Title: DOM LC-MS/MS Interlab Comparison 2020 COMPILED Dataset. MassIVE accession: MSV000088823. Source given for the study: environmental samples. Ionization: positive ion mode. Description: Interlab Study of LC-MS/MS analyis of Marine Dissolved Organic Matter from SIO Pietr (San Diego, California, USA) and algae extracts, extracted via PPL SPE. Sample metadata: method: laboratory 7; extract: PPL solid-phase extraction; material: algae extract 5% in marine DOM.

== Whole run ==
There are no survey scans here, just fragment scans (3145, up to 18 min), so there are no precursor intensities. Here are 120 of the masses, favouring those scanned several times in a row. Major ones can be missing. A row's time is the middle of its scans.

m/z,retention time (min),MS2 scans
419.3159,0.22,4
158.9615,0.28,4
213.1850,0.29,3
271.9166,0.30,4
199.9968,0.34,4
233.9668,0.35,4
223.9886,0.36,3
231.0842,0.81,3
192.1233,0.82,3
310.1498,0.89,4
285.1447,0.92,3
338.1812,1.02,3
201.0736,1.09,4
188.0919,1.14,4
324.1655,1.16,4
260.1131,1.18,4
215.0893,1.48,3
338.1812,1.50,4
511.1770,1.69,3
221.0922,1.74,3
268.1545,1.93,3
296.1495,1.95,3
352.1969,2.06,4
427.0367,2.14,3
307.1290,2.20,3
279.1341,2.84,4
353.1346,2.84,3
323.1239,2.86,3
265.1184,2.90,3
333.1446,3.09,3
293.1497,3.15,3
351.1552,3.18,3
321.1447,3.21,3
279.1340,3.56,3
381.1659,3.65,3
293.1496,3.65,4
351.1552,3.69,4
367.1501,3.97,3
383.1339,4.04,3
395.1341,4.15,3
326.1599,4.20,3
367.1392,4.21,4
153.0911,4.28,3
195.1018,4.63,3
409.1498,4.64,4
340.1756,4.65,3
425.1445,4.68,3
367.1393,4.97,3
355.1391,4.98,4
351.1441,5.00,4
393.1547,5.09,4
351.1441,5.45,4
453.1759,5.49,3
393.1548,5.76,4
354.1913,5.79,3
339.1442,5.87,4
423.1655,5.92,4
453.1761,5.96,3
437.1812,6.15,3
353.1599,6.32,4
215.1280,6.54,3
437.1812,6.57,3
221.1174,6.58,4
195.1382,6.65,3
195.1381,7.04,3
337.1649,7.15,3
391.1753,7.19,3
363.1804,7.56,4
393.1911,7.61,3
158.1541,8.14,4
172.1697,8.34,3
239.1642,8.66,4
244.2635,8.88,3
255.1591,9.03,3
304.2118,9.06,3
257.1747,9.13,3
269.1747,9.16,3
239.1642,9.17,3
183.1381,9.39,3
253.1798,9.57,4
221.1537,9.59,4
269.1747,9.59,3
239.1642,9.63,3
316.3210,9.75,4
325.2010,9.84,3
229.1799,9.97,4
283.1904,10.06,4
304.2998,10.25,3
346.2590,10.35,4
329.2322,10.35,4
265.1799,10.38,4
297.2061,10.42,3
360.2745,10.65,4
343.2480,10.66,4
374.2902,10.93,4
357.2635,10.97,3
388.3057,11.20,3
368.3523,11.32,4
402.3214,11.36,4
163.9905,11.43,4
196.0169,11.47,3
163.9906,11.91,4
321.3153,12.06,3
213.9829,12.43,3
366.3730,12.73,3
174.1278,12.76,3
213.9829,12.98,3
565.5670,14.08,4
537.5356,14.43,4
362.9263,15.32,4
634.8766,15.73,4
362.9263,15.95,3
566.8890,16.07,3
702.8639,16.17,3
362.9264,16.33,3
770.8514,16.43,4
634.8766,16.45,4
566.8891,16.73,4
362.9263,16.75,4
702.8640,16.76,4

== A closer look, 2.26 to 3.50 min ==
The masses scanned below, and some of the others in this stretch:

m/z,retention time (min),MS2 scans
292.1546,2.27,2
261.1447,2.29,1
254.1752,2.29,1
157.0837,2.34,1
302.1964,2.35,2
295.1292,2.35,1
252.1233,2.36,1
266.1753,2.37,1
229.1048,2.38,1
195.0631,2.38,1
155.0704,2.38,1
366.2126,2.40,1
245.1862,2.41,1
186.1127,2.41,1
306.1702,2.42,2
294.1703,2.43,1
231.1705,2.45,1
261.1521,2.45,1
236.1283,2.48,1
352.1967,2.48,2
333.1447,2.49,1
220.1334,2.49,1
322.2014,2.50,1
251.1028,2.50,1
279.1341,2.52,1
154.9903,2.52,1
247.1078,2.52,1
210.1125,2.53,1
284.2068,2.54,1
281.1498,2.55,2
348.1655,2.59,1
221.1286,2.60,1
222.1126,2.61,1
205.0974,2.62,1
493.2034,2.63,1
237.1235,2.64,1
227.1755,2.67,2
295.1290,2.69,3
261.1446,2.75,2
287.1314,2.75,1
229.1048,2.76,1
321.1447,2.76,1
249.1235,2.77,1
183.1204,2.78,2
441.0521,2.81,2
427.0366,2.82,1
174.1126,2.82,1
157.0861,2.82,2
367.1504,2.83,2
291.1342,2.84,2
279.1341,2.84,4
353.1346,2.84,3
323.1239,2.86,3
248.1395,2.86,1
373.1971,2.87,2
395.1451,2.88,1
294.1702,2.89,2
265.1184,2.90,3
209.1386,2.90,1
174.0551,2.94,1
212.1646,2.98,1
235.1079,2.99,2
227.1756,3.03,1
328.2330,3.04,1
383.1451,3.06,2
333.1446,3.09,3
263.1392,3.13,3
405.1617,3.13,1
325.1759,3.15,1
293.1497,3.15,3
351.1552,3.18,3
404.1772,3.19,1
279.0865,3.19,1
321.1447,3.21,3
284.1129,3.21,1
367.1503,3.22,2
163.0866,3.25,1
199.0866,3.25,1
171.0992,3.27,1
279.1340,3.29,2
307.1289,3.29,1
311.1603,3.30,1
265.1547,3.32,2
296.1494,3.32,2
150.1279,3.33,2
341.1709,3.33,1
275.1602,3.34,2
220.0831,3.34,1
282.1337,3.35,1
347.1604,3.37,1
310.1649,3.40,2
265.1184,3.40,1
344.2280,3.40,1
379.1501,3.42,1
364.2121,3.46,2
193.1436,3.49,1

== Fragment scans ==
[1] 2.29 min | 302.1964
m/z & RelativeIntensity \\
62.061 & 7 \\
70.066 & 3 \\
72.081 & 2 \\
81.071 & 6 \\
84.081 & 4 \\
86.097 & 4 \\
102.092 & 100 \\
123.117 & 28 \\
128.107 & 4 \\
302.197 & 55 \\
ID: [M+H]+ of C15H27NO5; a weak lead is CC1(C)CC(OC(=O)CCC(=O)O)CC(C)(C)N1CCO or something close to it. Estimated probability 0.51.
Peak assignments:
62.061 C2H8NO+
81.071 C6H9+
86.097 C5H12N+
102.092 C5H12NO+
123.117 C9H15+
302.197 C15H28NO5+ (precursor)
Candidates for C15H27NO5 [M+H]+, with the chance of each:
CC1(C)CC(OC(=O)CCC(=O)O)CC(C)(C)N1CCO (41%)
none of these (59%)

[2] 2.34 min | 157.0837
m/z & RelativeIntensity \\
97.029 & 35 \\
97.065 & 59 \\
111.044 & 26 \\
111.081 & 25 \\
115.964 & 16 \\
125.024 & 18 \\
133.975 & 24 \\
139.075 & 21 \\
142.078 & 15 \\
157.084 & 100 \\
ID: Best ion formula, uncertain: C6H14NaO3+. This scan alone may not settle the call.

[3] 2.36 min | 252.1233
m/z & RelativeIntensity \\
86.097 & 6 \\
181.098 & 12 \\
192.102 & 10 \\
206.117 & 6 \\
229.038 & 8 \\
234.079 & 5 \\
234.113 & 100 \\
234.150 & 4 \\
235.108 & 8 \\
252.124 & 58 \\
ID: Likely formula C13H17NO4 ([M+H]+, ion C13H18NO4+). This scan alone may not settle the call. Estimated probability 0.86.
Peak assignments:
86.097 C5H12N+
192.102 C11H14NO2+ (C2H4O2 lost)
234.113 C13H16NO3+ (H2O lost)
252.124 C13H18NO4+ (precursor)

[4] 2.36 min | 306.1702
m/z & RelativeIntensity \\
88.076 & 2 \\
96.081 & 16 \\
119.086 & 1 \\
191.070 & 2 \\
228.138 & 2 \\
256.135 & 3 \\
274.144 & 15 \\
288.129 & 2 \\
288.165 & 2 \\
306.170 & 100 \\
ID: Likely formula C17H23NO4 ([M+H]+, ion C17H24NO4+). Estimated probability 0.76.
Peak assignments:
88.076 C4H10NO+
96.081 C6H10N+
119.086 C9H11+
191.070 C11H11O3+
228.138 C15H18NO+ (C2H6O3 lost)
256.135 C16H18NO2+
274.144 C16H20NO3+ (CH4O lost)
306.170 C17H24NO4+ (precursor)
Candidates for C17H23NO4 [M+H]+, with the chance of each:
COC1CC=C2CCN3CCCC4(O)COC(=O)C=C4C23C1 (18%)
none of these (82%)

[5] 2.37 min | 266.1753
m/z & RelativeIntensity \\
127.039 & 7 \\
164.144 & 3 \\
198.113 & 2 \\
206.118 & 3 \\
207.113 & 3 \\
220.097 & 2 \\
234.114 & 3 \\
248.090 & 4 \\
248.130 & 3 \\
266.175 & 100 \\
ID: Composition C15H24NO3+; not identified further. Estimated probability 0.93.
Peak assignments:
127.039 C6H7O3+
164.144 C11H18N+
198.113 C10H16NO3+ (C5H8 lost)
206.118 C12H16NO2+ (C3H8O lost)
266.175 C15H24NO3+ (precursor)

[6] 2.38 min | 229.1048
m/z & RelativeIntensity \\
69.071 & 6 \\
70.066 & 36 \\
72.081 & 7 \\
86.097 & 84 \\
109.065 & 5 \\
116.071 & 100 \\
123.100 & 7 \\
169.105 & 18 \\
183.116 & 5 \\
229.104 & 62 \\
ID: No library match. Formula: undetermined. Fragments with one fitting formula: 86.097 C5H12N+, 72.081 C4H10N+, 70.066 C4H8N+, 69.071 C5H9+.

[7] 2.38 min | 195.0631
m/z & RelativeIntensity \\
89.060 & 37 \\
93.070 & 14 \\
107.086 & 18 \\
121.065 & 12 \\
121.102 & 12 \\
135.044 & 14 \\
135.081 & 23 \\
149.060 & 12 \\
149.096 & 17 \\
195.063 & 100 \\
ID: Likely formula C8H12O4 ([M+Na]+, ion C8H12NaO4+). This scan alone may not settle the call. Estimated probability 0.75.
Peak assignments:
89.060 C4H9O2+
93.070 C7H9+
121.065 C8H9O+
135.044 C8H7O2+
195.063 C8H12NaO4+ (precursor)

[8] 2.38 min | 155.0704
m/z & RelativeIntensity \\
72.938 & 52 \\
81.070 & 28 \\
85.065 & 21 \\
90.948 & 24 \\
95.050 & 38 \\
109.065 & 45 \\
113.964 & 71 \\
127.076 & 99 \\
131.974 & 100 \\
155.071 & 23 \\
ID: Composition C8H11O3+; not identified further. Some main peaks are unassigned, so the spectrum may be mixed.

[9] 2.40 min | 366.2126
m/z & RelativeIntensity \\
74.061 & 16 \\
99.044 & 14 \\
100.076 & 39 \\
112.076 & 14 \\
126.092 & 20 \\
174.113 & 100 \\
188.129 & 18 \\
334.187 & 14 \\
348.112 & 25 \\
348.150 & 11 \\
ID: Likely formula C16H31NO8 ([M+H]+, ion C16H32NO8+). Estimated probability 0.84.
Peak assignments:
74.061 C3H8NO+
99.044 C5H7O2+
100.076 C5H10NO+
112.076 C6H10NO+
126.092 C7H12NO+
174.113 C8H16NO3+
188.129 C9H18NO3+
334.187 C15H28NO7+ (CH4O lost)

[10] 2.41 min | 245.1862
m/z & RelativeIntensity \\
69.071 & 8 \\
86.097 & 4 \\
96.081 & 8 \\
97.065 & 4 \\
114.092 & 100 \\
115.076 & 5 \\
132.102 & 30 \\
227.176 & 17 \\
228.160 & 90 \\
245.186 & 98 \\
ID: Likely N-(6-aminohexanoyl)-6-aminohexanoic acid, NCCCCCC(=O)NCCCCCC(=O)O (C12H24N2O3, [M+H]+). Estimated probability 0.73.
Peak assignments:
69.071 C5H9+
86.097 C5H12N+
96.081 C6H10N+
97.065 C6H9O+
114.092 C6H12NO+
115.076 C6H11O2+
132.102 C6H14NO2+
227.176 C12H23N2O2+ (H2O lost)
228.160 C12H22NO3+ (NH3 lost)
245.186 C12H25N2O3+ (precursor)
Candidates for C12H24N2O3 [M+H]+, with the chance of each:
N-(6-aminohexanoyl)-6-aminohexanoic acid, NCCCCCC(=O)NCCCCCC(=O)O (73%)
none of these (27%)

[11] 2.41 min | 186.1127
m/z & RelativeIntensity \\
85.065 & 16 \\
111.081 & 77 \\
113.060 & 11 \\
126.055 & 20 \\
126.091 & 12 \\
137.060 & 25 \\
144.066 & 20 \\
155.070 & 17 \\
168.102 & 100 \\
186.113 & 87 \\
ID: Composition C9H16NO3+; not identified further. Estimated probability 0.99.
Peak assignments:
85.065 C5H9O+
111.081 C7H11O+ (C2H5NO2 lost)
113.060 C6H9O2+ (C3H7NO lost)
126.055 C6H8NO2+ (C3H8O lost)
126.091 C7H12NO+ (C2H4O2 lost)
137.060 C8H9O2+
144.066 C6H10NO3+ (C3H6 lost)
155.070 C8H11O3+ (CH5N lost)
168.102 C9H14NO2+ (H2O lost)
186.113 C9H16NO3+ (precursor)

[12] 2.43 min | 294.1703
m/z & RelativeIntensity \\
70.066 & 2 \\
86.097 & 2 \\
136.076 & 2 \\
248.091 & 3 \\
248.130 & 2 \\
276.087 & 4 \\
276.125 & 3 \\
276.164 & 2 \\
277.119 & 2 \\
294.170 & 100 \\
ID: Best ion formula, uncertain: C16H24NO4+. Estimated probability 0.82.
Peak assignments:
70.066 C4H8N+
86.097 C5H12N+
136.076 C8H10NO+
294.170 C16H24NO4+ (precursor)

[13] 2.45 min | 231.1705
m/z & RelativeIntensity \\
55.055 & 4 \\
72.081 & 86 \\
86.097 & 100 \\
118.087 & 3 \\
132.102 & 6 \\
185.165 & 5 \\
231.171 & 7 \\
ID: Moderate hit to ValylIsoleucine, CCC(C)C(NC(=O)C(N)C(C)C)C(=O)O; C11H22N2O3 as [M+H]+. The formula is firmer than the structure. The spectrum does not separate it from Leucylvaline (CC(C)CC(N)C(=O)NC(C(=O)O)C(C)C).
Peak assignments:
55.055 C4H7+
72.081 C4H10N+
86.097 C5H12N+
132.102 C6H14NO2+ (C5H9NO lost)
185.165 C10H21N2O+ (CH2O2 lost)
231.171 C11H23N2O3+ (precursor)

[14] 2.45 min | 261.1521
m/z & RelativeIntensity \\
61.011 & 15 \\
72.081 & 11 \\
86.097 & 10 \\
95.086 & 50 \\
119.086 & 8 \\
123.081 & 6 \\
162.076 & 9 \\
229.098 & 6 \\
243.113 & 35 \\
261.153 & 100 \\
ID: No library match. Formula: undetermined. Fragments with one fitting formula: 95.086 C7H11+, 72.081 C4H10N+.

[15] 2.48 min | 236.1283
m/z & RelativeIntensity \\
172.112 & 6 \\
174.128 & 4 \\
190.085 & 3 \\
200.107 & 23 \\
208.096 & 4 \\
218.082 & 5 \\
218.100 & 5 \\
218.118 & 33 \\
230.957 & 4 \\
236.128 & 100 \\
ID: Composition C13H18NO3+; not identified further. This scan alone may not settle the call. Estimated probability 0.95.
Peak assignments:
172.112 C12H14N+ (CH2O2 + H2O lost)
174.128 C12H16N+ (CH2O3 lost)
200.107 C13H14NO+ (2 H2O lost)
218.118 C13H16NO2+ (H2O lost)
236.128 C13H18NO3+ (precursor)

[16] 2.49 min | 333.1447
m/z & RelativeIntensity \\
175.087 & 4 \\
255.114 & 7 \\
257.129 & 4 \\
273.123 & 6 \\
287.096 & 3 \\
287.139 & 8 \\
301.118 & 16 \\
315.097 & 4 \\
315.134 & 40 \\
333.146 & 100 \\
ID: Likely formula C17H20N2O5 ([M+H]+, ion C17H21N2O5+).

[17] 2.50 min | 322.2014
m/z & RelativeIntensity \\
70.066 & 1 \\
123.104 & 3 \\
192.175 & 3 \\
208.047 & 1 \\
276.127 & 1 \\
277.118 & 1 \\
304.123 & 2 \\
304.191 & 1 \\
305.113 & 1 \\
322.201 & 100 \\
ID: Likely formula C18H27NO4 ([M+H]+, ion C18H28NO4+). Estimated probability 0.77.
Peak assignments:
70.066 C4H8N+
192.175 C13H22N+
304.191 C18H26NO3+ (H2O lost)
322.201 C18H28NO4+ (precursor)

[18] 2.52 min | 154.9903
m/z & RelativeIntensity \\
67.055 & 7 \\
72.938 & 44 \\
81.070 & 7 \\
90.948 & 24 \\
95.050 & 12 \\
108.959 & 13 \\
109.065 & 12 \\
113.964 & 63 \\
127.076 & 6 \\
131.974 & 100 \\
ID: Likely inorganic or metal-containing ion. Estimated probability 0.80.

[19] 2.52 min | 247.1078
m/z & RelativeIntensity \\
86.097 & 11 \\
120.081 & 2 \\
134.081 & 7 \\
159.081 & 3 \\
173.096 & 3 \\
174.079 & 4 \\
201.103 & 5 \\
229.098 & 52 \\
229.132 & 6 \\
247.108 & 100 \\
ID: Composition C13H15N2O3+; not identified further. Estimated probability 1.00.
Peak assignments:
120.081 C8H10N+
159.081 C11H11O+ (C2H4N2O2 lost)
173.096 C12H13O+ (CH2N2O2 lost)
201.103 C12H13N2O+ (CH2O2 lost)
229.098 C13H13N2O2+ (H2O lost)
247.108 C13H15N2O3+ (precursor)

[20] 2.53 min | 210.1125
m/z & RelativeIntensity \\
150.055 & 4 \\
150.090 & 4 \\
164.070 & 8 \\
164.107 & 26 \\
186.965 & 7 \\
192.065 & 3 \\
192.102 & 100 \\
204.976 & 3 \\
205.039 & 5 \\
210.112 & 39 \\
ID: Likely formula C11H15NO3 ([M+H]+, ion C11H16NO3+). Estimated probability 0.94.
Peak assignments:
150.055 C8H8NO2+ (C3H8O lost)
164.070 C9H10NO2+ (C2H6O lost)
164.107 C10H14NO+ (CH2O2 lost)
192.102 C11H14NO2+ (H2O lost)
210.112 C11H16NO3+ (precursor)

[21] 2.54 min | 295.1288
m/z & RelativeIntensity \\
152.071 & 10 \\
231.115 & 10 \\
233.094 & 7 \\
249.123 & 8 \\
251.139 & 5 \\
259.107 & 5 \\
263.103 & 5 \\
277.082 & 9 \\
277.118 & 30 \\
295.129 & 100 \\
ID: Composition C14H19N2O5+; not identified further. Estimated probability 1.00.
Peak assignments:
152.071 C8H10NO2+
233.094 C12H13N2O3+ (C2H6O2 lost)
249.123 C13H17N2O3+ (CH2O2 lost)
263.103 C13H15N2O4+ (CH4O lost)
277.118 C14H17N2O4+ (H2O lost)
295.129 C14H19N2O5+ (precursor)

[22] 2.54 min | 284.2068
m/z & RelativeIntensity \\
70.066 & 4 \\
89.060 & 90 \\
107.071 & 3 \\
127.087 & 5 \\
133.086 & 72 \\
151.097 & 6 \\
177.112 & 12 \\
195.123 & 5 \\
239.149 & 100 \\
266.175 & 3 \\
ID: Tentatively 3,6,9,12,15-Pentaoxaheptadecan-1-ol, CCOCCOCCOCCOCCOCCO (C12H26O6, [M+NH4]+). Estimated probability 0.54.
Peak assignments:
89.060 C4H9O2+
133.086 C6H13O3+
151.097 C6H15O4+
195.123 C8H19O5+ (C4H11NO lost)
239.149 C10H23O6+ (C2H7N lost)
Candidates for C12H26O6 [M+NH4]+, with the chance of each:
3,6,9,12,15-Pentaoxaheptadecan-1-ol, CCOCCOCCOCCOCCOCCO (54%)
none of these (46%)

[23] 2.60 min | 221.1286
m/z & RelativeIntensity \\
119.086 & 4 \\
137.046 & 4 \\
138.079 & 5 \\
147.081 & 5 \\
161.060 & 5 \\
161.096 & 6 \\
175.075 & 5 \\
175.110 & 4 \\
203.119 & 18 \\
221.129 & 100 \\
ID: Composition C12H17N2O2+; not identified further. Estimated probability 0.98.
Peak assignments:
119.086 C9H11+
138.079 C7H10N2O+•
147.081 C10H11O+ (C2H6N2O lost)
161.060 C10H9O2+ (C2H8N2 lost)
161.096 C11H13O+ (CH4N2O lost)
175.075 C11H11O2+ (CH6N2 lost)
203.119 C12H15N2O+ (H2O lost)
221.129 C12H17N2O2+ (precursor)

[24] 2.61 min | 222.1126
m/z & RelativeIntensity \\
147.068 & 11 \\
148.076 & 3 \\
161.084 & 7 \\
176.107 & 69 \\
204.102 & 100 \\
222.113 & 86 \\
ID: Likely formula C12H15NO3 ([M+H]+, ion C12H16NO3+). Estimated probability 0.92.
Peak assignments:
147.068 C9H9NO+•
176.107 C11H14NO+ (CH2O2 lost)
204.102 C12H14NO2+ (H2O lost)
222.113 C12H16NO3+ (precursor)

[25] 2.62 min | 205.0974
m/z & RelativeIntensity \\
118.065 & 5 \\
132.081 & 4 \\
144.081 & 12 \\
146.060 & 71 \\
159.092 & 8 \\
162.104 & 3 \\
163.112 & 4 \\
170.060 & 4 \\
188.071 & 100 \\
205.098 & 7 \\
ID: Level 2: Tryptophan | C11H12N2O2 | [M+H]+ | NC(Cc1c[nH]c2ccccc12)C(=O)O Could also be O=C(O)CNCc1c[nH]c2ccccc12.
Peak assignments:
118.065 C8H8N+ (C3H5NO2 lost)
132.081 C9H10N+ (C2H3NO2 lost)
144.081 C10H10N+ (CH3NO2 lost)
146.060 C9H8NO+ (C2H5NO lost)
159.092 C10H11N2+ (CH2O2 lost)
170.060 C11H8NO+ (H2O + NH3 lost)
188.071 C11H10NO2+ (NH3 lost)
205.098 C11H13N2O2+ (precursor)

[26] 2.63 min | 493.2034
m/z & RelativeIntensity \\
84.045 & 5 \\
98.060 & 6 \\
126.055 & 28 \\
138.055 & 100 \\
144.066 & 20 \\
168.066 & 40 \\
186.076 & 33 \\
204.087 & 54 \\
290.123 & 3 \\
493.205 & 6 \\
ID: Likely formula C20H32N2O12 ([M+H]+, ion C20H33N2O12+). Estimated probability 0.93.
Peak assignments:
84.045 C4H6NO+
98.060 C5H8NO+
126.055 C6H8NO2+
138.055 C7H8NO2+
144.066 C6H10NO3+
168.066 C8H10NO3+
186.076 C8H12NO4+
204.087 C8H14NO5+
493.205 C20H33N2O12+ (precursor)

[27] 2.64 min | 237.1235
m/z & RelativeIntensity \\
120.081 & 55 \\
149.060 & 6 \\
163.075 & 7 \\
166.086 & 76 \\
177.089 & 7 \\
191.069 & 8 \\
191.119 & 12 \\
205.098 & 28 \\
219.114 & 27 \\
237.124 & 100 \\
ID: Composition C12H17N2O3+; not identified further. Estimated probability 1.00.
Peak assignments:
120.081 C8H10N+
149.060 C9H9O2+ (C3H8N2O lost)
163.075 C10H11O2+ (C2H6N2O lost)
166.086 C9H12NO2+ (C3H5NO lost)
191.119 C11H15N2O+ (CH2O2 lost)
205.098 C11H13N2O2+ (CH4O lost)
219.114 C12H15N2O2+ (H2O lost)
237.124 C12H17N2O3+ (precursor)

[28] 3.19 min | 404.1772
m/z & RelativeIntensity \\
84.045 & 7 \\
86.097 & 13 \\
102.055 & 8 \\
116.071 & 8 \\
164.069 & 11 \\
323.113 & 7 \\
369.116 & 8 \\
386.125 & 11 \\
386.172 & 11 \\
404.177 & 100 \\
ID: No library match. Formula: undetermined. Fragments with one fitting formula: 116.071 C5H10NO2+, 102.055 C4H8NO2+, 86.097 C5H12N+, 84.045 C4H6NO+.

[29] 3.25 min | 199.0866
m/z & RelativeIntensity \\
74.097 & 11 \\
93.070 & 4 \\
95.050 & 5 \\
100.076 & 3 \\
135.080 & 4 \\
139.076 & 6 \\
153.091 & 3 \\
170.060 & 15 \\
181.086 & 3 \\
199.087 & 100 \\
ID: Likely Azobenzol, [O-][N+](=Nc1ccccc1)c1ccccc1 (C12H10N2O, [M+H]+).

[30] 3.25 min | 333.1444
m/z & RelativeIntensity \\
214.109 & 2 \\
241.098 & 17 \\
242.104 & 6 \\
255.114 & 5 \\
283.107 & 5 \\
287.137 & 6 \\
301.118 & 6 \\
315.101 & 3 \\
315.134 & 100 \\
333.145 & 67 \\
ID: Likely formula C17H20N2O5 ([M+H]+, ion C17H21N2O5+).

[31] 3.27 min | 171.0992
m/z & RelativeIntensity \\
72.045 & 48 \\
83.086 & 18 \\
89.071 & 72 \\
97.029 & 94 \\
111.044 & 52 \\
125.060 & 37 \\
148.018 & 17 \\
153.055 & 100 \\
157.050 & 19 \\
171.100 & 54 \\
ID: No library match. Formula: undetermined. Fragments with one fitting formula: 125.060 C7H9O2+, 111.044 C6H7O2+, 97.029 C5H5O2+.

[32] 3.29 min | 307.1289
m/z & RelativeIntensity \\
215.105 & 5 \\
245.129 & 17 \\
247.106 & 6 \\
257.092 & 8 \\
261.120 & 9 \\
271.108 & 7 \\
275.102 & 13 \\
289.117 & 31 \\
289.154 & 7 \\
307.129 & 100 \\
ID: Best ion formula, uncertain: C15H19N2O5+.

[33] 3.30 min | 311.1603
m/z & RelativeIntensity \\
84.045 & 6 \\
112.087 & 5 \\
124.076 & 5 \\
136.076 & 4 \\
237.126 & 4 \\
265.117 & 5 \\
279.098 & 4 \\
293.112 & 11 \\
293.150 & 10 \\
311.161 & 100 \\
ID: Best ion formula, uncertain: C15H23N2O5+. This scan alone may not settle the call. Estimated probability 0.87.
Peak assignments:
84.045 C4H6NO+
124.076 C7H10NO+
136.076 C8H10NO+
293.150 C15H21N2O4+ (H2O lost)
311.161 C15H23N2O5+ (precursor)

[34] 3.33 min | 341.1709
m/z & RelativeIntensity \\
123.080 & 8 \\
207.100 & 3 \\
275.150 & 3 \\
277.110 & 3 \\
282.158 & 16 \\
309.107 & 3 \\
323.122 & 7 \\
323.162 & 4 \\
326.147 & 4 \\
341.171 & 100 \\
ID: Best ion formula, uncertain: C16H25N2O6+. This ion alone may not settle the call.

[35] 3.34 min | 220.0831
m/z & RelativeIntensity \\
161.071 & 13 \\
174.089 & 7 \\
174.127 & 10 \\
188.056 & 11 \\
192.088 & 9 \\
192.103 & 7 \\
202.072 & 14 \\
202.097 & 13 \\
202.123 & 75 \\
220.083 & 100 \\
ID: Composition C9H10N5O2+; not identified further.

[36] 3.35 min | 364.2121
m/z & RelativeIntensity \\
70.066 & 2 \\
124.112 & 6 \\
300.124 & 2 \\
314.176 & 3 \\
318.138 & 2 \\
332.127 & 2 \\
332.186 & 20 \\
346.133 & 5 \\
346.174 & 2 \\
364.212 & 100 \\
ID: Best ion formula, uncertain: C20H30NO5+. Estimated probability 0.61.
Peak assignments:
70.066 C4H8N+
124.112 C8H14N+
314.176 C19H24NO3+
332.186 C19H26NO4+ (CH4O lost)
364.212 C20H30NO5+ (precursor)

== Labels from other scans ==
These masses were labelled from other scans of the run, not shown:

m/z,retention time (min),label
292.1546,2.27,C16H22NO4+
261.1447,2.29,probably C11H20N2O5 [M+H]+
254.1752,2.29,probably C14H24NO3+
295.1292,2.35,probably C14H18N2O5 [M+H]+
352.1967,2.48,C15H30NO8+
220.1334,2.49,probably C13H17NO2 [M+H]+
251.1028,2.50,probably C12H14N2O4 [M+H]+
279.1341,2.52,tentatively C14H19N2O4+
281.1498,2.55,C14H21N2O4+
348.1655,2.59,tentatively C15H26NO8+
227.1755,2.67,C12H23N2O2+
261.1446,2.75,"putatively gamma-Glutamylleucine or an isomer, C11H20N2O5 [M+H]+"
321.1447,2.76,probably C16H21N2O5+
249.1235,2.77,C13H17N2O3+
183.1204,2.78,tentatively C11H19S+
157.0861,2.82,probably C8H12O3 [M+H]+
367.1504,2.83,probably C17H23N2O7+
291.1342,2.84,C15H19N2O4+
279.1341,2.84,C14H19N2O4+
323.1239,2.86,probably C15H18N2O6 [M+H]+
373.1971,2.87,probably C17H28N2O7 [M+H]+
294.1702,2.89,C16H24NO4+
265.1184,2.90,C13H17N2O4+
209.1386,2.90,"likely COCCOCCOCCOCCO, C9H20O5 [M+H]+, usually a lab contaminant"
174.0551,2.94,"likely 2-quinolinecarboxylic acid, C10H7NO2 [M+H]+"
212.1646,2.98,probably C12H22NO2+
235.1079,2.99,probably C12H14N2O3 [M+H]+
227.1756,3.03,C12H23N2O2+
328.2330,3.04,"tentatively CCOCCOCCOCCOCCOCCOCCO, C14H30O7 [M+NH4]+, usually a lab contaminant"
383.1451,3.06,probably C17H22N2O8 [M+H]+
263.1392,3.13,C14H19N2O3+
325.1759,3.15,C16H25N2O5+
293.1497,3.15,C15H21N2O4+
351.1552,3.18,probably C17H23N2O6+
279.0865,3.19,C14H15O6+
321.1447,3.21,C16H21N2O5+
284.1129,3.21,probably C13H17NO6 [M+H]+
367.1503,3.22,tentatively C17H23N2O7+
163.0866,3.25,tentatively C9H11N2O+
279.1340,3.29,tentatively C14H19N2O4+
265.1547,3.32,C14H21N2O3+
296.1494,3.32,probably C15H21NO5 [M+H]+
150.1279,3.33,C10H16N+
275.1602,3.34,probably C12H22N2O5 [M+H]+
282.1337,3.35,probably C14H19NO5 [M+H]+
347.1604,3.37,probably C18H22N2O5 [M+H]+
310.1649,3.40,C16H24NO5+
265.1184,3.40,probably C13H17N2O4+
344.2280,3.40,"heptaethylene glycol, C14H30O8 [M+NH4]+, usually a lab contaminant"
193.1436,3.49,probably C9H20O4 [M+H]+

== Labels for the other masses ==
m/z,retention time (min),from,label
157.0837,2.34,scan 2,tentatively C6H14NaO3+
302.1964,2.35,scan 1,"tentatively CC1(C)CC(OC(=O)CCC(=O)O)CC(C)(C)N1CCO or an isomer, C15H27NO5 [M+H]+, usually a lab contaminant"
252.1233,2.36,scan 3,probably C13H17NO4 [M+H]+
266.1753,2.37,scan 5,C15H24NO3+
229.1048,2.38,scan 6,no label
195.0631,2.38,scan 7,probably C8H12O4 [M+Na]+
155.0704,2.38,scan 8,probably C8H11O3+ (the spectrum may be mixed)
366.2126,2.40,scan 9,probably C16H31NO8 [M+H]+
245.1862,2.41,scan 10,"likely N-(6-aminohexanoyl)-6-aminohexanoic acid, C12H24N2O3 [M+H]+, usually a lab contaminant"
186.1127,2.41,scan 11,C9H16NO3+
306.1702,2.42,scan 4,probably C17H23NO4 [M+H]+
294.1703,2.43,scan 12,tentatively C16H24NO4+
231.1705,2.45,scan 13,"tentatively ValylIsoleucine or an isomer, C11H22N2O3 [M+H]+"
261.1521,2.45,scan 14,no label
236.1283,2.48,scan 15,probably C13H18NO3+
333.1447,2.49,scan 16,probably C17H20N2O5 [M+H]+
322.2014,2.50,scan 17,probably C18H27NO4 [M+H]+
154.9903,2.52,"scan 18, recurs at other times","probably an inorganic or metal-containing ion (perhaps background, or a peak's tail)"
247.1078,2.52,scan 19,C13H15N2O3+
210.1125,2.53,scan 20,probably C11H15NO3 [M+H]+
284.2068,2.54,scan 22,"tentatively 3,6,9,12,15-Pentaoxaheptadecan-1-ol, C12H26O6 [M+NH4]+, usually a lab contaminant"
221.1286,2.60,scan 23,C12H17N2O2+
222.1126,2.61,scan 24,probably C12H15NO3 [M+H]+
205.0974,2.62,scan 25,"putatively Tryptophan or an isomer, C11H12N2O2 [M+H]+"
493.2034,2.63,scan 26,probably C20H32N2O12 [M+H]+
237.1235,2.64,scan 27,C12H17N2O3+
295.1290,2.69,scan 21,C14H19N2O5+
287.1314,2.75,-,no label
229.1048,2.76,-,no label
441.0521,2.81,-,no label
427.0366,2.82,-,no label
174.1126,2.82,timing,probably [M+NH4]+ of the molecule that gives 157.0861 (C8H12O3)
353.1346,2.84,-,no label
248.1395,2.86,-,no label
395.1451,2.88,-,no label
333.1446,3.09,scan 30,probably C17H20N2O5 [M+H]+
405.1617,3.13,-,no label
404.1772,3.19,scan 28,no label
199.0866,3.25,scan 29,"likely Azobenzol, C12H10N2O [M+H]+"
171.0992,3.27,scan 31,no label
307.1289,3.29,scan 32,tentatively C15H19N2O5+
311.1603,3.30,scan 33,tentatively C15H23N2O5+
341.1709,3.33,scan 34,tentatively C16H25N2O6+
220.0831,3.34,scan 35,probably C9H10N5O2+
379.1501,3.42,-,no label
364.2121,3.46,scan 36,tentatively C20H30NO5+

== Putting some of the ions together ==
- At 2.82 min, 2 masses probably come from one molecule, C8H12O3: 157.0861 [M+H]+ and 174.1126 [M+NH4]+.